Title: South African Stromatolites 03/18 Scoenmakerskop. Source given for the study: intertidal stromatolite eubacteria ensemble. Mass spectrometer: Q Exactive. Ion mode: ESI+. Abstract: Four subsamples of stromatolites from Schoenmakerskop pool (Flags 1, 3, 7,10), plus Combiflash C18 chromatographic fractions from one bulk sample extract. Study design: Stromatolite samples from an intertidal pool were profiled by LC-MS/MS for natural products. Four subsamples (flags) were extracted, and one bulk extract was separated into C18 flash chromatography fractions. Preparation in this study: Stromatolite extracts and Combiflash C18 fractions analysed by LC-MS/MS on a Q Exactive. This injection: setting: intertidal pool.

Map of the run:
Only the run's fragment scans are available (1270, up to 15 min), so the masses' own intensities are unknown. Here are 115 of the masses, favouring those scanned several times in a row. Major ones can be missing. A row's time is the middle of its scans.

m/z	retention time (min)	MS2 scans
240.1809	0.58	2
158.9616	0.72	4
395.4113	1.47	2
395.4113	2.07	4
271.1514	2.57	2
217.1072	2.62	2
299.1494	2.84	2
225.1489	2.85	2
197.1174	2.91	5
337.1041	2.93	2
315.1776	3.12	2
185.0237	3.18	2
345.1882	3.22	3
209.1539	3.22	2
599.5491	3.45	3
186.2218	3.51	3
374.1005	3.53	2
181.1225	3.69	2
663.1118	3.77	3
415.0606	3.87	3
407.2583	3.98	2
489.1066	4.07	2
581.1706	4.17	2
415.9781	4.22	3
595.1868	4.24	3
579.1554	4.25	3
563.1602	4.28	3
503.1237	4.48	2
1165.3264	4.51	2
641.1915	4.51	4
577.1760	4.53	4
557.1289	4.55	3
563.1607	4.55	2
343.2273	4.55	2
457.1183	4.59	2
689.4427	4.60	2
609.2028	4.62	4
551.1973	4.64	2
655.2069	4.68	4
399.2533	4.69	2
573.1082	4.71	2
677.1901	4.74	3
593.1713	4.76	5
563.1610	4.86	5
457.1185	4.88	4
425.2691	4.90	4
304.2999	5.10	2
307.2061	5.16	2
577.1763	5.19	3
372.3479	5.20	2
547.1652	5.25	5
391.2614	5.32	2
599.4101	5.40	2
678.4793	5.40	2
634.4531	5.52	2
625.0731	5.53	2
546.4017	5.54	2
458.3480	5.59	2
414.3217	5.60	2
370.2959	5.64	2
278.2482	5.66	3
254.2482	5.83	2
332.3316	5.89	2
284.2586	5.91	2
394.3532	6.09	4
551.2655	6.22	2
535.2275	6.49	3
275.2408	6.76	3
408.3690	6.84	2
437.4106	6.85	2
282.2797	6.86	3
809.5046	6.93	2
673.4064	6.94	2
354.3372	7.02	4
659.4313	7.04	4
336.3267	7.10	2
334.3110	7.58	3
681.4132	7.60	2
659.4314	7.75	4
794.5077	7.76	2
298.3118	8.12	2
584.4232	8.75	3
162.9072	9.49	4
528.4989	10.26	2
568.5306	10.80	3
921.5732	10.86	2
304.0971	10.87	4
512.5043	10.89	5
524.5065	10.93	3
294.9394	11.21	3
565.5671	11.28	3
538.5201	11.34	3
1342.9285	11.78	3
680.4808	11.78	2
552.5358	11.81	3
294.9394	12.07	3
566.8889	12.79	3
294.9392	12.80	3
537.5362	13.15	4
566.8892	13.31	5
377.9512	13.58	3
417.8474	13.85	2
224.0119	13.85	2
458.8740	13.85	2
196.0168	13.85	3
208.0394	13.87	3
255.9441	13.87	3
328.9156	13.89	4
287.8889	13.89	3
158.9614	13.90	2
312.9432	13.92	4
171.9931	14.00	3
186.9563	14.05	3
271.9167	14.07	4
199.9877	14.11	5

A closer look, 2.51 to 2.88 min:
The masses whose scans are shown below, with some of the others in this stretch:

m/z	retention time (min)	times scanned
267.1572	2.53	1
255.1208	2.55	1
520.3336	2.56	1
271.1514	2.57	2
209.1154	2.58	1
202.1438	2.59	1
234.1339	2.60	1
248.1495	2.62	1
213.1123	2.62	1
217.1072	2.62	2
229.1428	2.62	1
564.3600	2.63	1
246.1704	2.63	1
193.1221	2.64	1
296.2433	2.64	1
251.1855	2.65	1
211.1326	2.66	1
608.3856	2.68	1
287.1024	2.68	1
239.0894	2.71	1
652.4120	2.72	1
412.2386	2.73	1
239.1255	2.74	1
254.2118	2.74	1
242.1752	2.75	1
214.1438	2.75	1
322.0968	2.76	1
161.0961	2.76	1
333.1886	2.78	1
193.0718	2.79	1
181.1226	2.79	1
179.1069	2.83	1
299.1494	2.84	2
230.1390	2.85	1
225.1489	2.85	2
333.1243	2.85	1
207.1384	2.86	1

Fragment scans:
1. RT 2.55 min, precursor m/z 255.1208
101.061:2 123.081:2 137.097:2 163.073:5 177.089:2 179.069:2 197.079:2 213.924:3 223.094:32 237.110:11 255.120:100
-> Ion C11H20NaO5+, likely [M+Na]+ of C11H20O5; structure open.
Peak formulas, by exact mass:
- 101.061 C5H9O2+
- 123.081 C8H11O+
- 137.097 C9H13O+
- 163.073 C8H12NaO2+
- 177.089 C9H14NaO2+
- 197.079 C8H14NaO4+
- 223.094 C10H16NaO4+
- 237.110 C11H18NaO4+
- 255.120 precursor

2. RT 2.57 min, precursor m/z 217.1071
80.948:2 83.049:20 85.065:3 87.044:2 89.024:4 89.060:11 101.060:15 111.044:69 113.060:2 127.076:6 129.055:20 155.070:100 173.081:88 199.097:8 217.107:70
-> Composition C10H17O5+; not identified further.
Peak formulas, by exact mass:
- 83.049 C5H7O+
- 89.060 C4H9O2+
- 101.060 C5H9O2+
- 111.044 C6H7O2+
- 127.076 C7H11O2+
- 129.055 C6H9O3+
- 155.070 C8H11O3+
- 173.081 C8H13O4+
- 199.097 C10H15O4+
- 217.107 precursor

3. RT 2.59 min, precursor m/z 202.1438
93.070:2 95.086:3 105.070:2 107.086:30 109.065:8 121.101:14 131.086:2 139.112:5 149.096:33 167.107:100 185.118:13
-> Ion C10H20NO3+, likely [M+NH4]+ of C10H16O3; structure open. Class: Lactones.
Possible structures for C10H16O3 [M+NH4]+ (probability):
- 17% CC(=O)CCCCC1CCC(=O)O1 (in silico)
- 3% CC(=O)CCC1CC(=O)OC1(C)C
- 3% 6,6-dimethyl-5-(2-oxopropyl)oxan-2-one, CC(=O)CC1CCC(=O)OC1(C)C
- 77% not listed
Peak formulas, by exact mass:
- 107.086 C8H11+
- 109.065 C7H9O+
- 121.101 C9H13+
- 139.112 C9H15O+
- 149.096 C10H13O+
- 167.107 C10H15O2+
- 185.118 C10H17O3+

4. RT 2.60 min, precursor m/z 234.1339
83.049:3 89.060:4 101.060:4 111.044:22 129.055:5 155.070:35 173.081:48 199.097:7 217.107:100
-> Composition C10H20NO5+; not identified further.
Peak formulas, by exact mass:
- 101.060 C5H9O2+
- 111.044 C6H7O2+
- 129.055 C6H9O3+
- 155.070 C8H11O3+
- 173.081 C8H13O4+
- 199.097 C10H15O4+
- 217.107 C10H17O5+

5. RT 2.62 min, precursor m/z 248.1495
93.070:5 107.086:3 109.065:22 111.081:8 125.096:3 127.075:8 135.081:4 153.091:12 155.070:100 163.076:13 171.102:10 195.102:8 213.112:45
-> Ion C11H22NO5+, likely [M+NH4]+ of C11H18O5; structure open.
Peak formulas, by exact mass:
- 93.070 C7H9+
- 109.065 C7H9O+
- 111.081 C7H11O+
- 127.075 C7H11O2+
- 153.091 C9H13O2+
- 155.070 C8H11O3+
- 163.076 C10H11O2+
- 171.102 C9H15O3+
- 195.102 C11H15O3+
- 213.112 C11H17O4+

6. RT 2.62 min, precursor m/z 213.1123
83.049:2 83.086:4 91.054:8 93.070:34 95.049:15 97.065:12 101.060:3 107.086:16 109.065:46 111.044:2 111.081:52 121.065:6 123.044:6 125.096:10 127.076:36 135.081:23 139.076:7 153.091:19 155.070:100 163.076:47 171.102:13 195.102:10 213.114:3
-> Elutes with scan 5, and the two masses fit one molecule, C11H18O5, as [M+NH4]+ there and [M+H-H2O]+ here. That would make the ion C11H17O4+.
Peak formulas, by exact mass:
- 83.086 C6H11+
- 91.054 C7H7+
- 93.070 C7H9+
- 95.049 C6H7O+
- 97.065 C6H9O+
- 107.086 C8H11+
- 109.065 C7H9O+
- 111.081 C7H11O+
- 121.065 C8H9O+
- 123.044 C7H7O2+
- 125.096 C8H13O+
- 127.076 C7H11O2+
- 135.081 C9H11O+
- 139.076 C8H11O2+
- 153.091 C9H13O2+
- 155.070 C8H11O3+
- 163.076 C10H11O2+
- 171.102 C9H15O3+
- 195.102 C11H15O3+
- 213.114 precursor

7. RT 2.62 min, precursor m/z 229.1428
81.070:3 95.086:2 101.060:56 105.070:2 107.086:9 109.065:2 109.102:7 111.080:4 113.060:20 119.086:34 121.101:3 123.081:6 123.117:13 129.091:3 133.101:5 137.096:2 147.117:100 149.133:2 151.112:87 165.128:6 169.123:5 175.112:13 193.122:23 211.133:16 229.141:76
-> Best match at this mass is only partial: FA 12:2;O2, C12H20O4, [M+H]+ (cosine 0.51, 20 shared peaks). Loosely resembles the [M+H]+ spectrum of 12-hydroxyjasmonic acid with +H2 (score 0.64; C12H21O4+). Mass differences fit H2O to 211.133, 2 H2O to 193.122, 3 H2O to 175.112. Small ions: 165.128 C11H17O+, 151.112 C10H15O+, 123.117 C9H15+, 123.081 C8H11O+, 113.060 C6H9O2+, 109.102 C8H13+, 107.086 C8H11+, 101.060 C5H9O2+.

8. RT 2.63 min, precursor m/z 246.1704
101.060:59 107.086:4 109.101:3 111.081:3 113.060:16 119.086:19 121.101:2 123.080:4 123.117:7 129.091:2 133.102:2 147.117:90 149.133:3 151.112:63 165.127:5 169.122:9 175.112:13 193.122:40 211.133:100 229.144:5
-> Composition C12H24NO4+; not identified further.
Peak formulas, by exact mass:
- 101.060 C5H9O2+
- 107.086 C8H11+
- 113.060 C6H9O2+
- 119.086 C9H11+
- 123.117 C9H15+
- 147.117 C11H15+
- 151.112 C10H15O+
- 165.127 C11H17O+
- 169.122 C10H17O2+
- 175.112 C12H15O+
- 193.122 C12H17O2+
- 211.133 C12H19O3+
- 229.144 C12H21O4+

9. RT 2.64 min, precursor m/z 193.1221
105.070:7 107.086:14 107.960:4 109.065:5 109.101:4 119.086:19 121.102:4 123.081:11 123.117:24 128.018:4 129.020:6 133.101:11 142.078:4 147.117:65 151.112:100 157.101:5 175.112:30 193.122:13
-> Ion formula probably C12H17O2+. This spectrum alone may not be enough to confirm it.
Peak formulas, by exact mass:
- 105.070 C8H9+
- 107.086 C8H11+
- 109.065 C7H9O+
- 109.101 C8H13+
- 119.086 C9H11+
- 123.081 C8H11O+
- 123.117 C9H15+
- 133.101 C10H13+
- 147.117 C11H15+
- 151.112 C10H15O+
- 157.101 C12H13+
- 175.112 C12H15O+
- 193.122 precursor

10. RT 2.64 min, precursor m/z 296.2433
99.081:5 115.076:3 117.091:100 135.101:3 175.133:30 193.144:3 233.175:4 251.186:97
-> Tentatively CCOCC(C)OCC(C)OCC(C)OCC(C)O (C14H30O5, [M+NH4]+). Class: Organooxygen compounds.
Possible structures for C14H30O5 [M+NH4]+ (probability):
- 62% CCOCC(C)OCC(C)OCC(C)OCC(C)O
- 6% 2-[2-[2-(2-ethoxypropoxy)propoxy]propoxy]propan-1-ol, CCOC(C)COC(C)COC(C)COC(C)CO
- 32% not listed
Peak formulas, by exact mass:
- 99.081 C6H11O+
- 117.091 C6H13O2+
- 233.175 C12H25O4+
- 251.186 C12H27O5+

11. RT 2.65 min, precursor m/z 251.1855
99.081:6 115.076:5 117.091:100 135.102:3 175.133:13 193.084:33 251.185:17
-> Composition C12H27O5+; not identified further. Class: Organooxygen compounds.
Peak formulas, by exact mass:
- 99.081 C6H11O+
- 115.076 C6H11O2+
- 117.091 C6H13O2+
- 175.133 C9H19O3+
- 251.185 precursor

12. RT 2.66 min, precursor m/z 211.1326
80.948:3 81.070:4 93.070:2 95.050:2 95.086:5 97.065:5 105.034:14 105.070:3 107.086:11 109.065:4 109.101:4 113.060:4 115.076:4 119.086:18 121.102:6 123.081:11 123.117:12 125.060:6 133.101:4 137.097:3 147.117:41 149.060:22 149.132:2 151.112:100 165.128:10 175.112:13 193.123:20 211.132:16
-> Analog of Methyl jasmonate (CCC=CCC1C(=O)CCC1CC(=O)OC); mass difference -14.0157, -CH2. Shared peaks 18, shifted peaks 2. That gives C12H18O3 ([M+H]+). The formula is firmer than the structure.
Peak formulas, by exact mass:
- 81.070 C6H9+
- 93.070 C7H9+
- 95.050 C6H7O+
- 95.086 C7H11+
- 97.065 C6H9O+
- 105.070 C8H9+
- 107.086 C8H11+
- 109.065 C7H9O+
- 109.101 C8H13+
- 119.086 C9H11+
- 121.102 C9H13+
- 123.081 C8H11O+
- 123.117 C9H15+
- 133.101 C10H13+
- 137.097 C9H13O+
- 147.117 C11H15+
- 149.132 C11H17+
- 151.112 C10H15O+
- 165.128 C11H17O+
- 175.112 C12H15O+
- 193.123 C12H17O2+
- 211.132 precursor

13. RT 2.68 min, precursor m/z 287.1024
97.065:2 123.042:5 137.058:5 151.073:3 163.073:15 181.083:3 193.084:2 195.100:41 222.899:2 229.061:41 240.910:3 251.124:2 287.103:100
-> Tentative formulas, best first: C11H21NaO5P+ 0.09.

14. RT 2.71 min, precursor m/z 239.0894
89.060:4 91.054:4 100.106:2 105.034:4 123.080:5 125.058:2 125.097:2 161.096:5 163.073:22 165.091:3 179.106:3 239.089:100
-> Ion formula probably C10H16NaO5+.
Peak formulas, by exact mass:
- 89.060 C4H9O2+
- 91.054 C7H7+
- 105.034 C7H5O+
- 123.080 C8H11O+
- 125.058 C5H10NaO2+
- 125.097 C8H13O+
- 163.073 C8H12NaO2+
- 165.091 C10H13O2+
- 239.089 precursor

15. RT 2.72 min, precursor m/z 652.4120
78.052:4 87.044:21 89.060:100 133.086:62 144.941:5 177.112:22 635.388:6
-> [M+NH4]+ of C28H58O15, probably HO-PEG14-OH, OCCOCCOCCOCCOCCOCCOCCOCCOCCOCCOCCOCCOCCOCCO. Class: Organooxygen compounds.
Possible structures for C28H58O15 [M+NH4]+ (probability):
- 85% HO-PEG14-OH, OCCOCCOCCOCCOCCOCCOCCOCCOCCOCCOCCOCCOCCOCCO
- 15% not listed
Peak formulas, by exact mass:
- 87.044 C4H7O2+
- 89.060 C4H9O2+
- 133.086 C6H13O3+
- 177.112 C8H17O4+
- 635.388 C28H59O15+

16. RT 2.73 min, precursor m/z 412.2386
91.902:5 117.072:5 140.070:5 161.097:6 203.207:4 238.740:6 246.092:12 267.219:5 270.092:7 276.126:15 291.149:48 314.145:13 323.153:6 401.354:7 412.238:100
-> Ion C27H30N3O+, likely [M+H]+ of C27H29N3O; structure open.
Possible structures for C27H29N3O [M+H]+ (probability):
- 11% CCc1ccccc1NC(=O)C(C#N)=Cc1cc(C)n(-c2c(C)cccc2CC)c1C
- 8% CCc1cccc(C)c1-n1c(C)cc(C=C(C#N)C(=O)Nc2cc(C)cc(C)c2)c1C
- 8% CCc1cccc(C)c1-n1c(C)cc(C=C(C#N)C(=O)Nc2ccc(C)c(C)c2)c1C
- 8% CCc1ccc(NC(=O)C(C#N)=Cc2cc(C)n(-c3c(C)cccc3CC)c2C)cc1
- 4% CCc1cccc(C)c1-n1c(C)cc(C=C(C#N)C(=O)Nc2cccc(C)c2C)c1C
- 61% not listed
Peak formulas, by exact mass:
- 161.097 C11H13O+
- 246.092 C17H12NO+
- 270.092 C19H12NO+
- 276.126 C18H16N2O+•
- 291.149 C19H19N2O+
- 412.238 precursor

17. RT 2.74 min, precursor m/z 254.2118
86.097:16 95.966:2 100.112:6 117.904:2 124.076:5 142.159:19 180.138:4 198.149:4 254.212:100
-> Composition C15H28NO2+; not identified further.
Peak formulas, by exact mass:
- 86.097 C5H12N+
- 100.112 C6H14N+
- 124.076 C7H10NO+
- 142.159 C9H20N+
- 180.138 C11H18NO+
- 198.149 C11H20NO2+
- 254.212 precursor

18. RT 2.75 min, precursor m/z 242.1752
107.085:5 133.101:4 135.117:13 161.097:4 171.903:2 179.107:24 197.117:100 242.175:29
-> Ion formula probably C13H24NO3+.
Peak formulas, by exact mass:
- 107.085 C8H11+
- 135.117 C10H15+
- 161.097 C11H13O+
- 179.107 C11H15O2+
- 197.117 C11H17O3+
- 242.175 precursor

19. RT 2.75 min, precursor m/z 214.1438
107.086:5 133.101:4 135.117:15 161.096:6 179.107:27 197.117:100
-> [M+NH4]+ of C11H16O3, probably Loliolide, CC1(C)CC(O)CC2(C)OC(=O)C=C12.
Possible structures for C11H16O3 [M+NH4]+ (probability):
- 77% Loliolide, CC1(C)CC(O)CC2(C)OC(=O)C=C12
- 7% 8-hydroxy-5,5-dimethyl-4-oxatricyclo[5.2.1.02,6]decan-3-one, CC1(C)OC(=O)C2C3CC(O)C(C3)C21
- 16% not listed
Peak formulas, by exact mass:
- 107.086 C8H11+
- 133.101 C10H13+
- 135.117 C10H15+
- 161.096 C11H13O+
- 179.107 C11H15O2+
- 197.117 C11H17O3+

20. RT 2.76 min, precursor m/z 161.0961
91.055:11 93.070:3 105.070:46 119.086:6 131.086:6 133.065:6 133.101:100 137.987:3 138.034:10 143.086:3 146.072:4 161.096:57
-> Appears at about the same time as scan 19, and together they fit one molecule, C11H16O3, as [M+NH4]+ there and [M+H-2H2O]+ here. That would make the ion C11H13O+.
Peak formulas, by exact mass:
- 91.055 C7H7+
- 105.070 C8H9+
- 119.086 C9H11+
- 131.086 C10H11+
- 133.065 C9H9O+
- 133.101 C10H13+
- 161.096 precursor

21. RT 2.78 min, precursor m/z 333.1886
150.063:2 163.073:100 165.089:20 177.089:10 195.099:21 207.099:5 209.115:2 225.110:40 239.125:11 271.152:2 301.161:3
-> Ion C12H25N6O5+, likely [M+H]+ of C12H24N6O5; structure open.
Possible structures for C12H24N6O5 [M+H]+ (probability):
- 47% COCN(COC)c1nc(NCO)nc(N(COC)COC)n1
- 30% COCNc1nc(N(CO)COC)nc(N(COC)COC)n1
- 23% not listed
Peak formulas, by exact mass:
- 163.073 C6H7N6+
- 165.089 C6H9N6+
- 177.089 C7H9N6+
- 207.099 C7H15N2O5+
- 239.125 C9H15N6O2+

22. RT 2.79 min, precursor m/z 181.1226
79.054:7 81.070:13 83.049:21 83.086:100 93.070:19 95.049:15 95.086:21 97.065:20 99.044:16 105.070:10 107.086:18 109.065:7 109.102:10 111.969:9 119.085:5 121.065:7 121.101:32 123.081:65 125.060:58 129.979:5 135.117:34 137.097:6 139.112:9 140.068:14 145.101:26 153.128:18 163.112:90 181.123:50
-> Ion C11H17O2+, likely [M+H]+ of C11H16O2; structure open.
Peak formulas, by exact mass:
- 79.054 C6H7+
- 81.070 C6H9+
- 83.049 C5H7O+
- 83.086 C6H11+
- 93.070 C7H9+
- 95.049 C6H7O+
- 95.086 C7H11+
- 97.065 C6H9O+
- 99.044 C5H7O2+
- 105.070 C8H9+
- 107.086 C8H11+
- 109.065 C7H9O+
- 109.102 C8H13+
- 119.085 C9H11+
- 121.065 C8H9O+
- 121.101 C9H13+
- 123.081 C8H11O+
- 125.060 C7H9O2+
- 135.117 C10H15+
- 137.097 C9H13O+
- 139.112 C9H15O+
- 145.101 C11H13+
- 153.128 C10H17O+
- 163.112 C11H15O+
- 181.123 precursor

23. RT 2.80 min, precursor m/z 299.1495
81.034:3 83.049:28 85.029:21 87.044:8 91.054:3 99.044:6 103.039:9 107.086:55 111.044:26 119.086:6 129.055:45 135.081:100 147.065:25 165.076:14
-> Ion C15H23O6+, likely [M+H]+ of C15H22O6; structure open.
Possible structures for C15H22O6 [M+H]+ (probability):
- 17% Cc1ccc(C2OCC(O)C(C(O)C(O)CO)O2)cc1C
- 8% Cc1ccc(C2OC(CO)C(O)C(C(O)CO)O2)cc1C
- 6% Cc1ccc(C2OCC(O)C(C(O)C(O)CO)O2)c(C)c1
- 69% not listed
Peak formulas, by exact mass:
- 83.049 C5H7O+
- 85.029 C4H5O2+
- 87.044 C4H7O2+
- 99.044 C5H7O2+
- 103.039 C4H7O3+
- 107.086 C8H11+
- 111.044 C6H7O2+
- 119.086 C9H11+
- 129.055 C6H9O3+
- 135.081 C9H11O+
- 147.065 C6H11O4+
- 165.076 C6H13O5+

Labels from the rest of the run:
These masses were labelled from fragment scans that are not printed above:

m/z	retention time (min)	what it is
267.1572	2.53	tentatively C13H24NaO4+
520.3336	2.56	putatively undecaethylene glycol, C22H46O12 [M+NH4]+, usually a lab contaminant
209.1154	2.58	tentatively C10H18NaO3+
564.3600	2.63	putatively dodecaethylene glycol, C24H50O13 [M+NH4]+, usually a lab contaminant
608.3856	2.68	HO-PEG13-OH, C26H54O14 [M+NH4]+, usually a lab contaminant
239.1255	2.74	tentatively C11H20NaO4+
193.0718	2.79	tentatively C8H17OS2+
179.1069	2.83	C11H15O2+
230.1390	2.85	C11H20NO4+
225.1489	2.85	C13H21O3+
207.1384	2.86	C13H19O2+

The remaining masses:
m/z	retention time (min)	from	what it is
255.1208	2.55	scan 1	probably C11H20O5 [M+Na]+
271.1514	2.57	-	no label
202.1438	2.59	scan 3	probably C10H16O3 [M+NH4]+
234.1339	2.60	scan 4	C10H20NO5+
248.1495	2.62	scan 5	probably C11H18O5 [M+NH4]+
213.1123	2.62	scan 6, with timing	probably [M+H-H2O]+ of the molecule that gives 248.1495 (C11H18O5)
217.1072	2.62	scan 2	C10H17O5+
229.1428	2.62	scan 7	no label
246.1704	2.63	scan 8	C12H24NO4+
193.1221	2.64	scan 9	tentatively C12H17O2+
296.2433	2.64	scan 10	tentatively CCOCC(C)OCC(C)OCC(C)OCC(C)O, C14H30O5 [M+NH4]+, usually a lab contaminant
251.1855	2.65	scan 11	C12H27O5+
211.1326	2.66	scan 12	probably C12H18O3 [M+H]+
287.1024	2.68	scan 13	no label
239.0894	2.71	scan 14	tentatively C10H16NaO5+
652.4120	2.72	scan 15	likely HO-PEG14-OH, C28H58O15 [M+NH4]+, usually a lab contaminant
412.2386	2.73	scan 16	probably C27H29N3O [M+H]+
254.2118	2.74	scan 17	C15H28NO2+
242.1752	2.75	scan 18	tentatively C13H24NO3+
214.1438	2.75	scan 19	likely Loliolide, C11H16O3 [M+NH4]+
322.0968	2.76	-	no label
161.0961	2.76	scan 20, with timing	probably [M+H-2H2O]+ of the molecule that gives 214.1438 (likely Loliolide)
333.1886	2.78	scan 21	probably C12H24N6O5 [M+H]+
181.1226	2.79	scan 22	probably C11H16O2 [M+H]+
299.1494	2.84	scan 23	probably C15H22O6 [M+H]+
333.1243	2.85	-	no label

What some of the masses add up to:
- At 2.62 min, 2 masses probably come from one molecule, C11H18O5: 248.1495 [M+NH4]+ and 213.1123 [M+H-H2O]+.
- At 2.75 min, 2 masses probably come from one molecule, likely Loliolide (C11H16O3): 214.1438 [M+NH4]+ and 161.0961 [M+H-2H2O]+.